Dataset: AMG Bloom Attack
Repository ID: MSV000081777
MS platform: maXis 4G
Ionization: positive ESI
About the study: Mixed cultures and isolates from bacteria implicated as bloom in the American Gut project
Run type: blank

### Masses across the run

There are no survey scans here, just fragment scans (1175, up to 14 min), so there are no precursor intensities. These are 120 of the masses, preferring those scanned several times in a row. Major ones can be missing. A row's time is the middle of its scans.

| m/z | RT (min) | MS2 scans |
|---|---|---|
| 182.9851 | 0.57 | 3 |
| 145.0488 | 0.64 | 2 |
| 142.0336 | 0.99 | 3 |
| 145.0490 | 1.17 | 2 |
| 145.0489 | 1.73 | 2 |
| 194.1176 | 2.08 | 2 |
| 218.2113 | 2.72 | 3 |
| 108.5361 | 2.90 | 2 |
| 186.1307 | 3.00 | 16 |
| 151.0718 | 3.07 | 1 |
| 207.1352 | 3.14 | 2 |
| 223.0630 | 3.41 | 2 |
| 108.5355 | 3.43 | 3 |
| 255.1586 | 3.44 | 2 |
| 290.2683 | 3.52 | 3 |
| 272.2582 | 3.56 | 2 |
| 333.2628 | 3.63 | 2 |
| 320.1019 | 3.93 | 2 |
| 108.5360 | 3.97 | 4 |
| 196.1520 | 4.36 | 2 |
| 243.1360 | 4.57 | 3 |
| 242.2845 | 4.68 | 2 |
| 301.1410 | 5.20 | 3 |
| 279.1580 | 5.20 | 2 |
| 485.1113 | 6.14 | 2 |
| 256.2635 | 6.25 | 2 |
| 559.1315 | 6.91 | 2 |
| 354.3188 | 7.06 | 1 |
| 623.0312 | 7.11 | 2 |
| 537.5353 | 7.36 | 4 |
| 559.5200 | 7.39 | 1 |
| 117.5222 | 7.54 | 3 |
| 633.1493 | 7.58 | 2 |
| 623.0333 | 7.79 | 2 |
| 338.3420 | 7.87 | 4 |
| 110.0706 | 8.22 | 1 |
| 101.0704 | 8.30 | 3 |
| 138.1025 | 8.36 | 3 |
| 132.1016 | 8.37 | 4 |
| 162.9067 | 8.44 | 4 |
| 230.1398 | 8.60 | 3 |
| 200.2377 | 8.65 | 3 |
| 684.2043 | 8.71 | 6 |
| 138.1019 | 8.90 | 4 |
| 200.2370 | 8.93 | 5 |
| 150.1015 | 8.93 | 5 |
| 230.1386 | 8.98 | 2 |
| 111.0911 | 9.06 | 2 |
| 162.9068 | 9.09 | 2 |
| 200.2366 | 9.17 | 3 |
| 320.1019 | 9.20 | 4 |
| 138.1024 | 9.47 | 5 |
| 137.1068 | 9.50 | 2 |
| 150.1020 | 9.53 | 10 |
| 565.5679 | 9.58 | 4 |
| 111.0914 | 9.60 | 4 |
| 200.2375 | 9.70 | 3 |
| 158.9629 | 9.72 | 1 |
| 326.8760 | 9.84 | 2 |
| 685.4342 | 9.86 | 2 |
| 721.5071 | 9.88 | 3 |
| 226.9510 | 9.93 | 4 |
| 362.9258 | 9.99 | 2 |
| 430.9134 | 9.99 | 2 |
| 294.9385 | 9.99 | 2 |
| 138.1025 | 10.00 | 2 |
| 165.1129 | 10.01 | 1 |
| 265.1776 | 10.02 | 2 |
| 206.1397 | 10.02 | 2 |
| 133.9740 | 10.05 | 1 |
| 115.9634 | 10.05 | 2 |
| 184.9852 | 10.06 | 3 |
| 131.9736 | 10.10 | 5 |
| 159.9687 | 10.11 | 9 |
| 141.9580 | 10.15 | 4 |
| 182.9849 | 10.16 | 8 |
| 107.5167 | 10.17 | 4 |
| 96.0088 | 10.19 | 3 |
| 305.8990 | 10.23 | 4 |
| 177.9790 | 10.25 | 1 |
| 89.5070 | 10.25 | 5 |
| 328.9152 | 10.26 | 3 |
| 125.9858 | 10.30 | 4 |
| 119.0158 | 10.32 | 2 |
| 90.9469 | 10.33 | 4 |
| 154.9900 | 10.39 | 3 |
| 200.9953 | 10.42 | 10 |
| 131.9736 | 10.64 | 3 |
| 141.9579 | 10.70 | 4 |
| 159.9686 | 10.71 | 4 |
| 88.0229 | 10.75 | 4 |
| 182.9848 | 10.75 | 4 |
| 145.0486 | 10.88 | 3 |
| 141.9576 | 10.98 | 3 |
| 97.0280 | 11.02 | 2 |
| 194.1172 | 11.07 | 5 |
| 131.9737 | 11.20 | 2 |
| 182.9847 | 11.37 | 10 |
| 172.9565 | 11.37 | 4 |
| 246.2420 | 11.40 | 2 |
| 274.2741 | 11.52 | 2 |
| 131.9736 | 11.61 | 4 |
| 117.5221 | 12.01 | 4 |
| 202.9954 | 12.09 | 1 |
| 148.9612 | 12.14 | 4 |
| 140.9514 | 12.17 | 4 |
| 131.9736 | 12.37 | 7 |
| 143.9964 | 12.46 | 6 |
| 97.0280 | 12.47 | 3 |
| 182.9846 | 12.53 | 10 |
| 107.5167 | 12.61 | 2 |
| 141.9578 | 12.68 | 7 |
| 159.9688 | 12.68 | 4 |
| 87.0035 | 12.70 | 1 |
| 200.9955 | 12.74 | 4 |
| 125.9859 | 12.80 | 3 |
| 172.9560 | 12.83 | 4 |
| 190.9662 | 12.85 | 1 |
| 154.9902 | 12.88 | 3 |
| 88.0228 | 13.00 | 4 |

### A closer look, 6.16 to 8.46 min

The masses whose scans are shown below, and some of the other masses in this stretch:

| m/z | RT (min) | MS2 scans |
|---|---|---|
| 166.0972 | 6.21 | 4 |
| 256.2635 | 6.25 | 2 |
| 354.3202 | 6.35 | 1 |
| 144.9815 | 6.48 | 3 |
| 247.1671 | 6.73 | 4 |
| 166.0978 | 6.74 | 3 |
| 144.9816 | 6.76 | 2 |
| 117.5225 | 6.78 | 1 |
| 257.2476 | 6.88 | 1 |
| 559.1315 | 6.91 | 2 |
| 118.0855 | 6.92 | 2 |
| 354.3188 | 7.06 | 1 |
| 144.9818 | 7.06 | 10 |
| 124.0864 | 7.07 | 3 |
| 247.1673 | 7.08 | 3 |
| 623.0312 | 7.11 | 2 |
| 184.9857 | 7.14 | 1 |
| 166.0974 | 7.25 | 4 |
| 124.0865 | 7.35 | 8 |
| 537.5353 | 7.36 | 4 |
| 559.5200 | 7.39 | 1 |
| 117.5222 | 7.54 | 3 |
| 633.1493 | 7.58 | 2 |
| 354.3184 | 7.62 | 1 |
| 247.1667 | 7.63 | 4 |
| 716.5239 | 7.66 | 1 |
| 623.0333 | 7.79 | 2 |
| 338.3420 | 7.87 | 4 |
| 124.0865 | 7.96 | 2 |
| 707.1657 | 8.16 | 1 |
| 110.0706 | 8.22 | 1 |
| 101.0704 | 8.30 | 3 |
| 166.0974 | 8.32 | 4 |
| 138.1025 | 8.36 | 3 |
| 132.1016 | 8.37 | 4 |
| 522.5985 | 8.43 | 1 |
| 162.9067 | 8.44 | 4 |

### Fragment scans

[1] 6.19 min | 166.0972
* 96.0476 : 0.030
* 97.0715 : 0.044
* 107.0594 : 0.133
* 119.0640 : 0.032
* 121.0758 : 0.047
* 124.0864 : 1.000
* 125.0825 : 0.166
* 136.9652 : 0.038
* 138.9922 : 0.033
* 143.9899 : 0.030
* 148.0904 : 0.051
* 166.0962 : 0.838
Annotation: Ion C8H12N3O+, likely [M+H]+ of C8H11N3O; structure open. (p = 0.96).
Peak formulas, by exact mass: 107.0594 C6H7N2+ (loss of C2H5NO) | 121.0758 C7H9N2+ (loss of CH3NO) | 124.0864 C6H10N3+ (loss of C2H2O) | 166.0962 precursor

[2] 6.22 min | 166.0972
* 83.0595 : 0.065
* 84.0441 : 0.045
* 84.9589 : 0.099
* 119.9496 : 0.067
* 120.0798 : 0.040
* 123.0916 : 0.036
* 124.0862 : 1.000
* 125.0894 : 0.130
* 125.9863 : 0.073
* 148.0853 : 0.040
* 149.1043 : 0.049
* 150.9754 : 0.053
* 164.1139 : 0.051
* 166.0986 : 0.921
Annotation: Ion C8H12N3O+, likely [M+H]+ of C8H11N3O; structure open. (p = 0.93).
Peak formulas, by exact mass: 83.0595 C4H7N2+ (loss of C4H5NO) | 84.0441 C4H6NO+ (loss of C4H6N2) | 124.0862 C6H10N3+ (loss of C2H2O) | 148.0853 C8H10N3+ (loss of H2O) | 166.0986 precursor

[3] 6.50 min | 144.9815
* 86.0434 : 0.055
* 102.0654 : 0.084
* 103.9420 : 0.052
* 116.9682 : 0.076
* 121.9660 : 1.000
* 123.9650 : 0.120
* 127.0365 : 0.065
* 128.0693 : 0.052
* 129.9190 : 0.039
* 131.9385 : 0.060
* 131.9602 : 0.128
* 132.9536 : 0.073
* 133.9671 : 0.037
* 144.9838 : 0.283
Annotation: Best ion formula, uncertain: C5H2N2NaS+. This scan alone may not settle the call. Some main peaks are unassigned, so the spectrum may be mixed.

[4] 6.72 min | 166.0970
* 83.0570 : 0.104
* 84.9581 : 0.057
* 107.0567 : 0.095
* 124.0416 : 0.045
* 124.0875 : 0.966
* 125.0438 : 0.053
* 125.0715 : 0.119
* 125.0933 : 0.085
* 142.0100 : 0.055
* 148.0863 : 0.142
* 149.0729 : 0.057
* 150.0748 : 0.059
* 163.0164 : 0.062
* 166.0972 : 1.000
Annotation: Ion C8H12N3O+, likely [M+H]+ of C8H11N3O; structure open. This scan alone may not settle the call. (p = 0.93).
Peak formulas, by exact mass: 124.0875 C6H10N3+ (loss of C2H2O) | 125.0715 C6H9N2O+ (loss of C2H3N) | 148.0863 C8H10N3+ (loss of H2O) | 166.0972 precursor

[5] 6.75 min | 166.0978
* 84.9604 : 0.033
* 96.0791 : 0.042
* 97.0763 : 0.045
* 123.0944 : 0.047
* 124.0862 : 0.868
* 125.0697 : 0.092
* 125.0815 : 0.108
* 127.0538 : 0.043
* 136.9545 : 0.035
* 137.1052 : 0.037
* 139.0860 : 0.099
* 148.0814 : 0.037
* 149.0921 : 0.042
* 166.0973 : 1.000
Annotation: Ion C8H12N3O+, likely [M+H]+ of C8H11N3O; structure open. (p = 0.94).
Peak formulas, by exact mass: 96.0791 C6H10N+ (loss of C2H2N2O) | 97.0763 C5H9N2+ (loss of C3H3NO) | 124.0862 C6H10N3+ (loss of C2H2O) | 125.0697 C6H9N2O+ (loss of C2H3N) | 139.0860 C7H11N2O+ (loss of HCN) | 166.0973 precursor
Chance of each structure for C8H11N3O [M+H]+: N-(4,6-dimethylpyrimidin-2-yl)acetamide, CC(=O)Nc1nc(C)cc(C)n1, p=0.05 | N-(2,5-dimethylpyrimidin-4-yl)acetamide, CC(=O)Nc1nc(C)ncc1C (in silico), p=0.05 | not listed, p=0.90

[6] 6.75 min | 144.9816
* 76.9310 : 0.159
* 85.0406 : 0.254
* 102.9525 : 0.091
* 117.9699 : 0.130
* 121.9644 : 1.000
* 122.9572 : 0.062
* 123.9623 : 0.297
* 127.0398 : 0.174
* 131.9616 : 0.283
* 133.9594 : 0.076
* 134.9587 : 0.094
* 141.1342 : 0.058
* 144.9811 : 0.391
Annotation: Likely inorganic or metal-containing ion. (p = 0.80)

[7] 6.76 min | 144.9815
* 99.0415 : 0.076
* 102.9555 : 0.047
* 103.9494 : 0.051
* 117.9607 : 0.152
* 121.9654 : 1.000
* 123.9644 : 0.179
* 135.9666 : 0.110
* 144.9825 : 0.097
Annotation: Best ion formula, uncertain: C5H2N2NaS+. This scan alone may not settle the call. Some main peaks are unassigned, so the spectrum may be mixed.

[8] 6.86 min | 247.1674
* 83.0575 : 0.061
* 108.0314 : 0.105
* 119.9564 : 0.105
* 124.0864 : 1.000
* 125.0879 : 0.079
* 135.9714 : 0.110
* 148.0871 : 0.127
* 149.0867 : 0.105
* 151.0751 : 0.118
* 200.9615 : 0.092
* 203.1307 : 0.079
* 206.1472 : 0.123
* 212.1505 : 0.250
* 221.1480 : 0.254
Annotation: Best ion formula, uncertain: C12H19N6+. This scan alone may not settle the call. (p = 0.83).
Peak formulas, by exact mass: 124.0864 C6H10N3+ | 148.0871 C8H10N3+ (loss of C4H9N3) | 203.1307 C11H15N4+ (loss of CH4N2)

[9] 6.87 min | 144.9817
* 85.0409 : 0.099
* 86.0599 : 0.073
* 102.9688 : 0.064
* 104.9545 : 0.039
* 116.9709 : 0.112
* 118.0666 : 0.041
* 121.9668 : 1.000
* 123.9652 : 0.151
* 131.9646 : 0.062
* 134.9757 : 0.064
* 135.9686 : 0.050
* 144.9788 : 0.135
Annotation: Likely inorganic or metal-containing ion. (p = 0.80)

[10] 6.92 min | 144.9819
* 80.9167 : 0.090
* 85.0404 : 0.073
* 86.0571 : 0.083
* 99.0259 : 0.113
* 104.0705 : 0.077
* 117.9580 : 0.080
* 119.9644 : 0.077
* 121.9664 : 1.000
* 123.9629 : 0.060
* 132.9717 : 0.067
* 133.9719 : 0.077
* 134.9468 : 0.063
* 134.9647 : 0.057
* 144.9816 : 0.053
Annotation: Best ion formula, uncertain: C5H2N2NaS+. This scan alone may not settle the call. Some main peaks are unassigned, so the spectrum may be mixed.

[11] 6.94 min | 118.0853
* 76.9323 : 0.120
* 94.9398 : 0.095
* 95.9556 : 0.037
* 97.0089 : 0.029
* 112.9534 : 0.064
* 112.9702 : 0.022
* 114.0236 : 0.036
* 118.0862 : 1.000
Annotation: Best ion formula, uncertain: C5H12NO2+. This scan alone may not settle the call.

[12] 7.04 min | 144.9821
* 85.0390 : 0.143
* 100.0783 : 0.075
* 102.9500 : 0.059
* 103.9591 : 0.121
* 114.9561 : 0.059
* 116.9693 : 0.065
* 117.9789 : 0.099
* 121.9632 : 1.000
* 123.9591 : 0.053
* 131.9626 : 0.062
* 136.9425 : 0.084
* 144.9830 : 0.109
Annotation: Best ion formula, uncertain: C2H7ClO3P+. This scan alone may not settle the call. Some main peaks are unassigned, so the spectrum may be mixed.

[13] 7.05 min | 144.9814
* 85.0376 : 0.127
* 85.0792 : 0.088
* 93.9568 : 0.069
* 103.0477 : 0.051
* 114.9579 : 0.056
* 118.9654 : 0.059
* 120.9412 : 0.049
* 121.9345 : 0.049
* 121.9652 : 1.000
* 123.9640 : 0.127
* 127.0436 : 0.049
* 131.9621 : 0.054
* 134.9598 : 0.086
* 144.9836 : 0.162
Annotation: Likely inorganic or metal-containing ion. (p = 0.80)

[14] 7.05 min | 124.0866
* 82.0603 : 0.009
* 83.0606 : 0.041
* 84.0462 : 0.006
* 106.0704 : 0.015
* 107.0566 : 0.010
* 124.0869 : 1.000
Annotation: The ion is C6H10N3+. (p = 1.00).
Peak formulas, by exact mass: 83.0606 C4H7N2+ (loss of C2H3N) | 124.0869 precursor

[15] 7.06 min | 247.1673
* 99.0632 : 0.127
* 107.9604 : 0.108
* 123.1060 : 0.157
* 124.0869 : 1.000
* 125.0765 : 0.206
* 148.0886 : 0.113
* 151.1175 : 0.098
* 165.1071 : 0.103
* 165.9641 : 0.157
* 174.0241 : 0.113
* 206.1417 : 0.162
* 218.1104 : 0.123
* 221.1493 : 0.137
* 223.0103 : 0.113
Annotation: Best ion formula, uncertain: C12H19N6+. This scan alone may not settle the call.

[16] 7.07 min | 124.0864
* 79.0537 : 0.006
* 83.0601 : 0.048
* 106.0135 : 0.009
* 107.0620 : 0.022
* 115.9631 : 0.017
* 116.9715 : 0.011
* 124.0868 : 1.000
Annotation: The ion is C6H10N3+.

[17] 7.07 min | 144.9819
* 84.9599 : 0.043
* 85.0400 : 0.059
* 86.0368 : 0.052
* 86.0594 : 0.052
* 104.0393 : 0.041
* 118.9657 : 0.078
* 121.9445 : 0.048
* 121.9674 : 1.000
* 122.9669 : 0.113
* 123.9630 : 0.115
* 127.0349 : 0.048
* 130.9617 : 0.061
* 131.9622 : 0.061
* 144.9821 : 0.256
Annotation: Likely inorganic or metal-containing ion. (p = 0.80)

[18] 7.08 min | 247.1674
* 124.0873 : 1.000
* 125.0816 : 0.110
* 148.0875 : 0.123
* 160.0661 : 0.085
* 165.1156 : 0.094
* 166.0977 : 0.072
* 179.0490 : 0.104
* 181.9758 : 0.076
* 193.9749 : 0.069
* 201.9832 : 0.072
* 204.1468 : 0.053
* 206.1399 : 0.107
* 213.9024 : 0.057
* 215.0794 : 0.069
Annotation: Best ion formula, uncertain: C12H19N6+. This scan alone may not settle the call. (p = 0.83).
Peak formulas, by exact mass: 124.0873 C6H10N3+ | 125.0816 C5H9N4+ | 148.0875 C8H10N3+ (loss of C4H9N3) | 206.1399 C10H16N5+ (loss of C2H3N)

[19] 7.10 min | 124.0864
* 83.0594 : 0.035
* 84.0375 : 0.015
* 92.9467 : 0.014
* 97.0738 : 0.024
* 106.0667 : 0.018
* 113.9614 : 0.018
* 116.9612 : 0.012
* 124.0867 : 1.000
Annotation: Best ion formula, uncertain: C6H10N3+.

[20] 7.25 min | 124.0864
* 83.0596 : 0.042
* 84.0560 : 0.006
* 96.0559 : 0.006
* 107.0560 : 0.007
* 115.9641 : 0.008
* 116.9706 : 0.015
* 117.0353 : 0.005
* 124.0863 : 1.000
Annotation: The ion is C6H10N3+. (p = 0.92).
Peak formulas, by exact mass: 83.0596 C4H7N2+ (loss of C2H3N) | 84.0560 C3H6N3+ (loss of C3H4) | 96.0559 C4H6N3+ (loss of C2H4) | 124.0863 precursor

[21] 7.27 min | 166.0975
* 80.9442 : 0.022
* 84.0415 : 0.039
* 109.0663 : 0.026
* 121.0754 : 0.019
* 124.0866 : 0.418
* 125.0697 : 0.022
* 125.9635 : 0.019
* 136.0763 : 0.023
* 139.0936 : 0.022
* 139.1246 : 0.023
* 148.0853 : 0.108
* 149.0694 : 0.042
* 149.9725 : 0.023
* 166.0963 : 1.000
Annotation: Ion C8H12N3O+, likely [M+H]+ of C8H11N3O; structure open. (p = 0.95).
Peak formulas, by exact mass: 121.0754 C7H9N2+ (loss of CH3NO) | 124.0866 C6H10N3+ (loss of C2H2O) | 125.0697 C6H9N2O+ (loss of C2H3N) | 148.0853 C8H10N3+ (loss of H2O) | 149.0694 C8H9N2O+ (loss of NH3) | 166.0963 precursor
Chance of each structure for C8H11N3O [M+H]+: CC(=O)Nc1cnc(C)nc1C (in silico), p=0.07 | N-(2,5-dimethylpyrimidin-4-yl)acetamide, CC(=O)Nc1nc(C)ncc1C (in silico), p=0.07 | N-(4,6-dimethylpyrimidin-2-yl)acetamide, CC(=O)Nc1nc(C)cc(C)n1, p=0.06 | 1-(4,6-dimethyl-1,3,5-triazin-2-yl)propan-2-one, CC(=O)Cc1nc(C)nc(C)n1, p=0.06 | N-(2,6-dimethylpyrimidin-4-yl)acetamide, CC(=O)Nc1cc(C)nc(C)n1 (in silico), p=0.03 | not listed, p=0.71

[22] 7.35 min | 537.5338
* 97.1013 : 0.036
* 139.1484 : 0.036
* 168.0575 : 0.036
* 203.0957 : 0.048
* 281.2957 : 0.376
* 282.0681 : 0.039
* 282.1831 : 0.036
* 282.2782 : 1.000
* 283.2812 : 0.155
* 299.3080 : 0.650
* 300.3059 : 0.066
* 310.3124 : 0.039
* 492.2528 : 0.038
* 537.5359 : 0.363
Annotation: Ion C34H69N2O2+, likely [M+H]+ of C34H68N2O2; structure open. (p = 0.96).
Peak formulas, by exact mass: 281.2957 C18H37N2+ | 282.2782 C18H36NO+ | 299.3080 C18H39N2O+ | 537.5359 precursor
Chance of each structure for C34H68N2O2 [M+H]+: N-[2-(hexadecanoylamino)ethyl]hexadecanamide, CCCCCCCCCCCCCCCC(=O)NCCNC(=O)CCCCCCCCCCCCCCC, p=0.60 | not listed, p=0.40

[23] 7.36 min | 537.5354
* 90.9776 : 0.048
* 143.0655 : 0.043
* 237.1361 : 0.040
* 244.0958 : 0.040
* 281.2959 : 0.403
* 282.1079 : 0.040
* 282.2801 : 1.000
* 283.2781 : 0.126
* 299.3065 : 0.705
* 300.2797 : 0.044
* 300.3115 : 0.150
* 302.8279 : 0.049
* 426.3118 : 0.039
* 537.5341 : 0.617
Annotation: Ion C34H69N2O2+, likely [M+H]+ of C34H68N2O2; structure open. (p = 0.95).
Peak formulas, by exact mass: 281.2959 C18H37N2+ | 282.2801 C18H36NO+ | 299.3065 C18H39N2O+ | 537.5341 precursor
Chance of each structure for C34H68N2O2 [M+H]+: N-[2-(hexadecanoylamino)ethyl]hexadecanamide, CCCCCCCCCCCCCCCC(=O)NCCNC(=O)CCCCCCCCCCCCCCC, p=0.60 | not listed, p=0.40

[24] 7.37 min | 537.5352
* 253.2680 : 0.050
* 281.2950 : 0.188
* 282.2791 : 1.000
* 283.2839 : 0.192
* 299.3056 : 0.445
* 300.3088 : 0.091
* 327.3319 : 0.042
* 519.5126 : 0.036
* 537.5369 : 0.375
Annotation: Ion C34H69N2O2+, likely [M+H]+ of C34H68N2O2; structure open. (p = 0.96).
Peak formulas, by exact mass: 281.2950 C18H37N2+ | 282.2791 C18H36NO+ | 299.3056 C18H39N2O+ | 537.5369 precursor
Chance of each structure for C34H68N2O2 [M+H]+: N-[2-(hexadecanoylamino)ethyl]hexadecanamide, CCCCCCCCCCCCCCCC(=O)NCCNC(=O)CCCCCCCCCCCCCCC, p=0.60 | not listed, p=0.40

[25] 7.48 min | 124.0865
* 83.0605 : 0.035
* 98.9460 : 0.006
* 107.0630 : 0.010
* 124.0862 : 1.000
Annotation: The ion is C6H10N3+. (p = 1.00).
Peak formulas, by exact mass: 83.0605 C4H7N2+ (loss of C2H3N) | 124.0862 precursor

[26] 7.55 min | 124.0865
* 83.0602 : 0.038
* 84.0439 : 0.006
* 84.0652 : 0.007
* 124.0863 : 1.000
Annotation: The ion is C6H10N3+. (p = 0.98).
Peak formulas, by exact mass: 83.0602 C4H7N2+ (loss of C2H3N) | 124.0863 precursor

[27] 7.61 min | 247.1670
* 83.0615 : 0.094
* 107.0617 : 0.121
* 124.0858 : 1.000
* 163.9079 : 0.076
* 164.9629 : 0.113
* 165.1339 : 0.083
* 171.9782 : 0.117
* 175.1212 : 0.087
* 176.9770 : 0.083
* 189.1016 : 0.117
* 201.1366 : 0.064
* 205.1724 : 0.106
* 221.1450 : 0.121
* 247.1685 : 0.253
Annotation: The ion is C12H19N6+. (p = 0.91).
Peak formulas, by exact mass: 83.0615 C4H7N2+ | 107.0617 C6H7N2+ | 124.0858 C6H10N3+ | 247.1685 precursor

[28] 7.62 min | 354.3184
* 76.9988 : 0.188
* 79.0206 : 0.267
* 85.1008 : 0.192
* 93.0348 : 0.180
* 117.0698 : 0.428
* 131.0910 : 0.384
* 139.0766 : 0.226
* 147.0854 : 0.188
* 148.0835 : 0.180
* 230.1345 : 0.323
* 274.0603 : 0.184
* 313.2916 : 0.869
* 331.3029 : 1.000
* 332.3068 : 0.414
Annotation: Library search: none. No confident formula.

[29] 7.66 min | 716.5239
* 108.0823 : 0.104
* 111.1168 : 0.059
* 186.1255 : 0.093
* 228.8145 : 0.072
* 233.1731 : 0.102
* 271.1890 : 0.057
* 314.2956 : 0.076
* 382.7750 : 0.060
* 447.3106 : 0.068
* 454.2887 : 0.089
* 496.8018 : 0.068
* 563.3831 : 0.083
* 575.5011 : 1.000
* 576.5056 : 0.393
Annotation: Fragments are those of a phosphatidylethanolamine. Mass fits PE 34:2, C39H74NO8P, as [M+H]+.
Peak formulas, by exact mass: 111.1168 C8H15+ | 186.1255 C13H16N+ | 233.1731 C12H25O4+ | 271.1890 C15H27O4+ | 454.2887 C21H45NO7P+ | 575.5011 C37H67O4+

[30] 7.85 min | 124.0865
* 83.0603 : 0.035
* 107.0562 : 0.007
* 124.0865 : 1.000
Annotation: The ion is C6H10N3+. (p = 1.00).
Peak formulas, by exact mass: 83.0603 C4H7N2+ (loss of C2H3N) | 124.0865 precursor

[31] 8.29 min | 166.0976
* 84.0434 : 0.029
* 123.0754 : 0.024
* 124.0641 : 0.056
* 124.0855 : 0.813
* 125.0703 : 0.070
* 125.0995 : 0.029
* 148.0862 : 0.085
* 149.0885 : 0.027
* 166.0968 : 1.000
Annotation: Ion C8H12N3O+, likely [M+H]+ of C8H11N3O; structure open. (p = 0.96).
Peak formulas, by exact mass: 124.0855 C6H10N3+ (loss of C2H2O) | 125.0703 C6H9N2O+ (loss of C2H3N) | 148.0862 C8H10N3+ (loss of H2O) | 166.0968 precursor
Chance of each structure for C8H11N3O [M+H]+: N-(4,6-dimethylpyrimidin-2-yl)acetamide, CC(=O)Nc1nc(C)cc(C)n1, p=0.05 | N-(2,5-dimethylpyrimidin-4-yl)acetamide, CC(=O)Nc1nc(C)ncc1C (in silico), p=0.05 | not listed, p=0.90

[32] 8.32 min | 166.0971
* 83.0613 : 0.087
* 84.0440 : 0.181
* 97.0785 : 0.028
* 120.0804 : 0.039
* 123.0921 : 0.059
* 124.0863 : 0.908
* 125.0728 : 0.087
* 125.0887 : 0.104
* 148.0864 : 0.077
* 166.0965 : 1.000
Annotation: Ion C8H12N3O+, likely [M+H]+ of C8H11N3O; structure open. (p = 0.95).
Peak formulas, by exact mass: 83.0613 C4H7N2+ (loss of C4H5NO) | 84.0440 C4H6NO+ (loss of C4H6N2) | 123.0921 C7H11N2+ (loss of HNCO) | 124.0863 C6H10N3+ (loss of C2H2O) | 148.0864 C8H10N3+ (loss of H2O) | 166.0965 precursor
Chance of each structure for C8H11N3O [M+H]+: N-(4,6-dimethylpyrimidin-2-yl)acetamide, CC(=O)Nc1nc(C)cc(C)n1, p=0.05 | N-(2,5-dimethylpyrimidin-4-yl)acetamide, CC(=O)Nc1nc(C)ncc1C (in silico), p=0.05 | not listed, p=0.90

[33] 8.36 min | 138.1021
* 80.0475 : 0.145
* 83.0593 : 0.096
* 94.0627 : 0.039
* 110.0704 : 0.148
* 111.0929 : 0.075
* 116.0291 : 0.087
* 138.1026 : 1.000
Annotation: Ion C7H12N3+, likely [M+H]+ of C7H11N3; structure open. (p = 0.91).
Peak formulas, by exact mass: 83.0593 C4H7N2+ (loss of C3H5N) | 110.0704 C5H8N3+ (loss of C2H4) | 111.0929 C6H11N2+ (loss of HCN) | 138.1026 precursor
Chance of each structure for C7H11N3 [M+H]+: 3-methyl-7,8-dihydro-6H-pyrazolo[1,2-a][1,2,4]triazine, CC1=CN2CCCN2C=N1, p=0.08 | 5-amino-4-ethyl-2,3-dihydropyrrole-4-carbonitrile, CCC1(C#N)CCN=C1N, p=0.07 | 6,7,8,9-tetrahydro-2H-pyrimido[1,2-a]pyrimidine, C1=CN2CCCN=C2NC1 (in silico), p=0.06 | not listed, p=0.79

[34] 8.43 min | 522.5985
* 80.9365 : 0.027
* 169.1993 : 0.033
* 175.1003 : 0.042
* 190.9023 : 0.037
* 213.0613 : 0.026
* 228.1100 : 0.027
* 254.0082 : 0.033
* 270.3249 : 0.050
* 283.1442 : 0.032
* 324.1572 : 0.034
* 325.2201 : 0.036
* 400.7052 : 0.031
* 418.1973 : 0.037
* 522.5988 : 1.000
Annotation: Best ion formula, uncertain: C36H76N+.

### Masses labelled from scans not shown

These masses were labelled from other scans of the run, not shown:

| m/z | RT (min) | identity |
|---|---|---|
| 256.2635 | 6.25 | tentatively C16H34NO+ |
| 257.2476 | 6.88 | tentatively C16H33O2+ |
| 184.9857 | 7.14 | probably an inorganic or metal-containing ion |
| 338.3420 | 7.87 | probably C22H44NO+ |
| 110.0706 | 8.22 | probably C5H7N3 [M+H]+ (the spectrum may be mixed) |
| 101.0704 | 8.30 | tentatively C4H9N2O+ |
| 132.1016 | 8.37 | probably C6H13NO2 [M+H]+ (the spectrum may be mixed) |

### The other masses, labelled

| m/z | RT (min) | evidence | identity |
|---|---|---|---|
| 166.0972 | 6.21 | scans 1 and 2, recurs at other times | probably C8H11N3O [M+H]+ (perhaps background, or a peak's tail) |
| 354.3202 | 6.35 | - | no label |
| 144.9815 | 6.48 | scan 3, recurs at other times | tentatively C5H2N2NaS+ (the spectrum may be mixed) (perhaps background, or a peak's tail) |
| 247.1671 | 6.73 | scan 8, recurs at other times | tentatively C12H19N6+ (perhaps background, or a peak's tail) |
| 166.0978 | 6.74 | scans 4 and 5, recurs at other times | probably C8H11N3O [M+H]+ (perhaps background, or a peak's tail) |
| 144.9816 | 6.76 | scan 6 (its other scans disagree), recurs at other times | probably an inorganic or metal-containing ion (perhaps background, or a peak's tail) |
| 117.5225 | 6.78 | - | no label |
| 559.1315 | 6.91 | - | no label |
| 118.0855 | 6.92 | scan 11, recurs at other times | tentatively C5H12NO2+ (perhaps background, or a peak's tail) |
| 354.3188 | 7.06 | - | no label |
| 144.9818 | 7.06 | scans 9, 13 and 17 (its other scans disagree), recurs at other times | probably an inorganic or metal-containing ion (perhaps background, or a peak's tail) |
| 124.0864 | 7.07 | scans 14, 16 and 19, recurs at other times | C6H10N3+ (perhaps background, or a peak's tail) |
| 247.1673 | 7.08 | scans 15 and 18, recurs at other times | tentatively C12H19N6+ (perhaps background, or a peak's tail) |
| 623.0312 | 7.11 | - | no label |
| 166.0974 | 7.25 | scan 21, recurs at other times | probably C8H11N3O [M+H]+ (perhaps background, or a peak's tail) |
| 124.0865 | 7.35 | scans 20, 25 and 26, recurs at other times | C6H10N3+ (perhaps background, or a peak's tail) |
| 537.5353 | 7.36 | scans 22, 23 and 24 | probably C34H68N2O2 [M+H]+ |
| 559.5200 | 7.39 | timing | probably [M+Na]+ of the molecule that gives 537.5353 (C34H68N2O2) |
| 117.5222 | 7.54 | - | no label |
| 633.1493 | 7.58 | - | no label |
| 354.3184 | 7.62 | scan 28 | no label |
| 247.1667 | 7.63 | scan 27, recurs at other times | C12H19N6+ (perhaps background, or a peak's tail) |
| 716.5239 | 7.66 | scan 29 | PE 34:2, C39H74NO8P [M+H]+ |
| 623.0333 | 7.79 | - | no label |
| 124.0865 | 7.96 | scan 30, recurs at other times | C6H10N3+ (perhaps background, or a peak's tail) |
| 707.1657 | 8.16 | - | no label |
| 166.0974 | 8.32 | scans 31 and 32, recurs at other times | probably C8H11N3O [M+H]+ (perhaps background, or a peak's tail) |
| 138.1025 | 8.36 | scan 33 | probably C7H11N3 [M+H]+ |
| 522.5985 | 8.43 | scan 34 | tentatively C36H76N+ |
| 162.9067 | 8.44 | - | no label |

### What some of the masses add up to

- At 7.36 min, 2 masses probably come from one molecule, C34H68N2O2: 537.5353 [M+H]+ and 559.5200 [M+Na]+.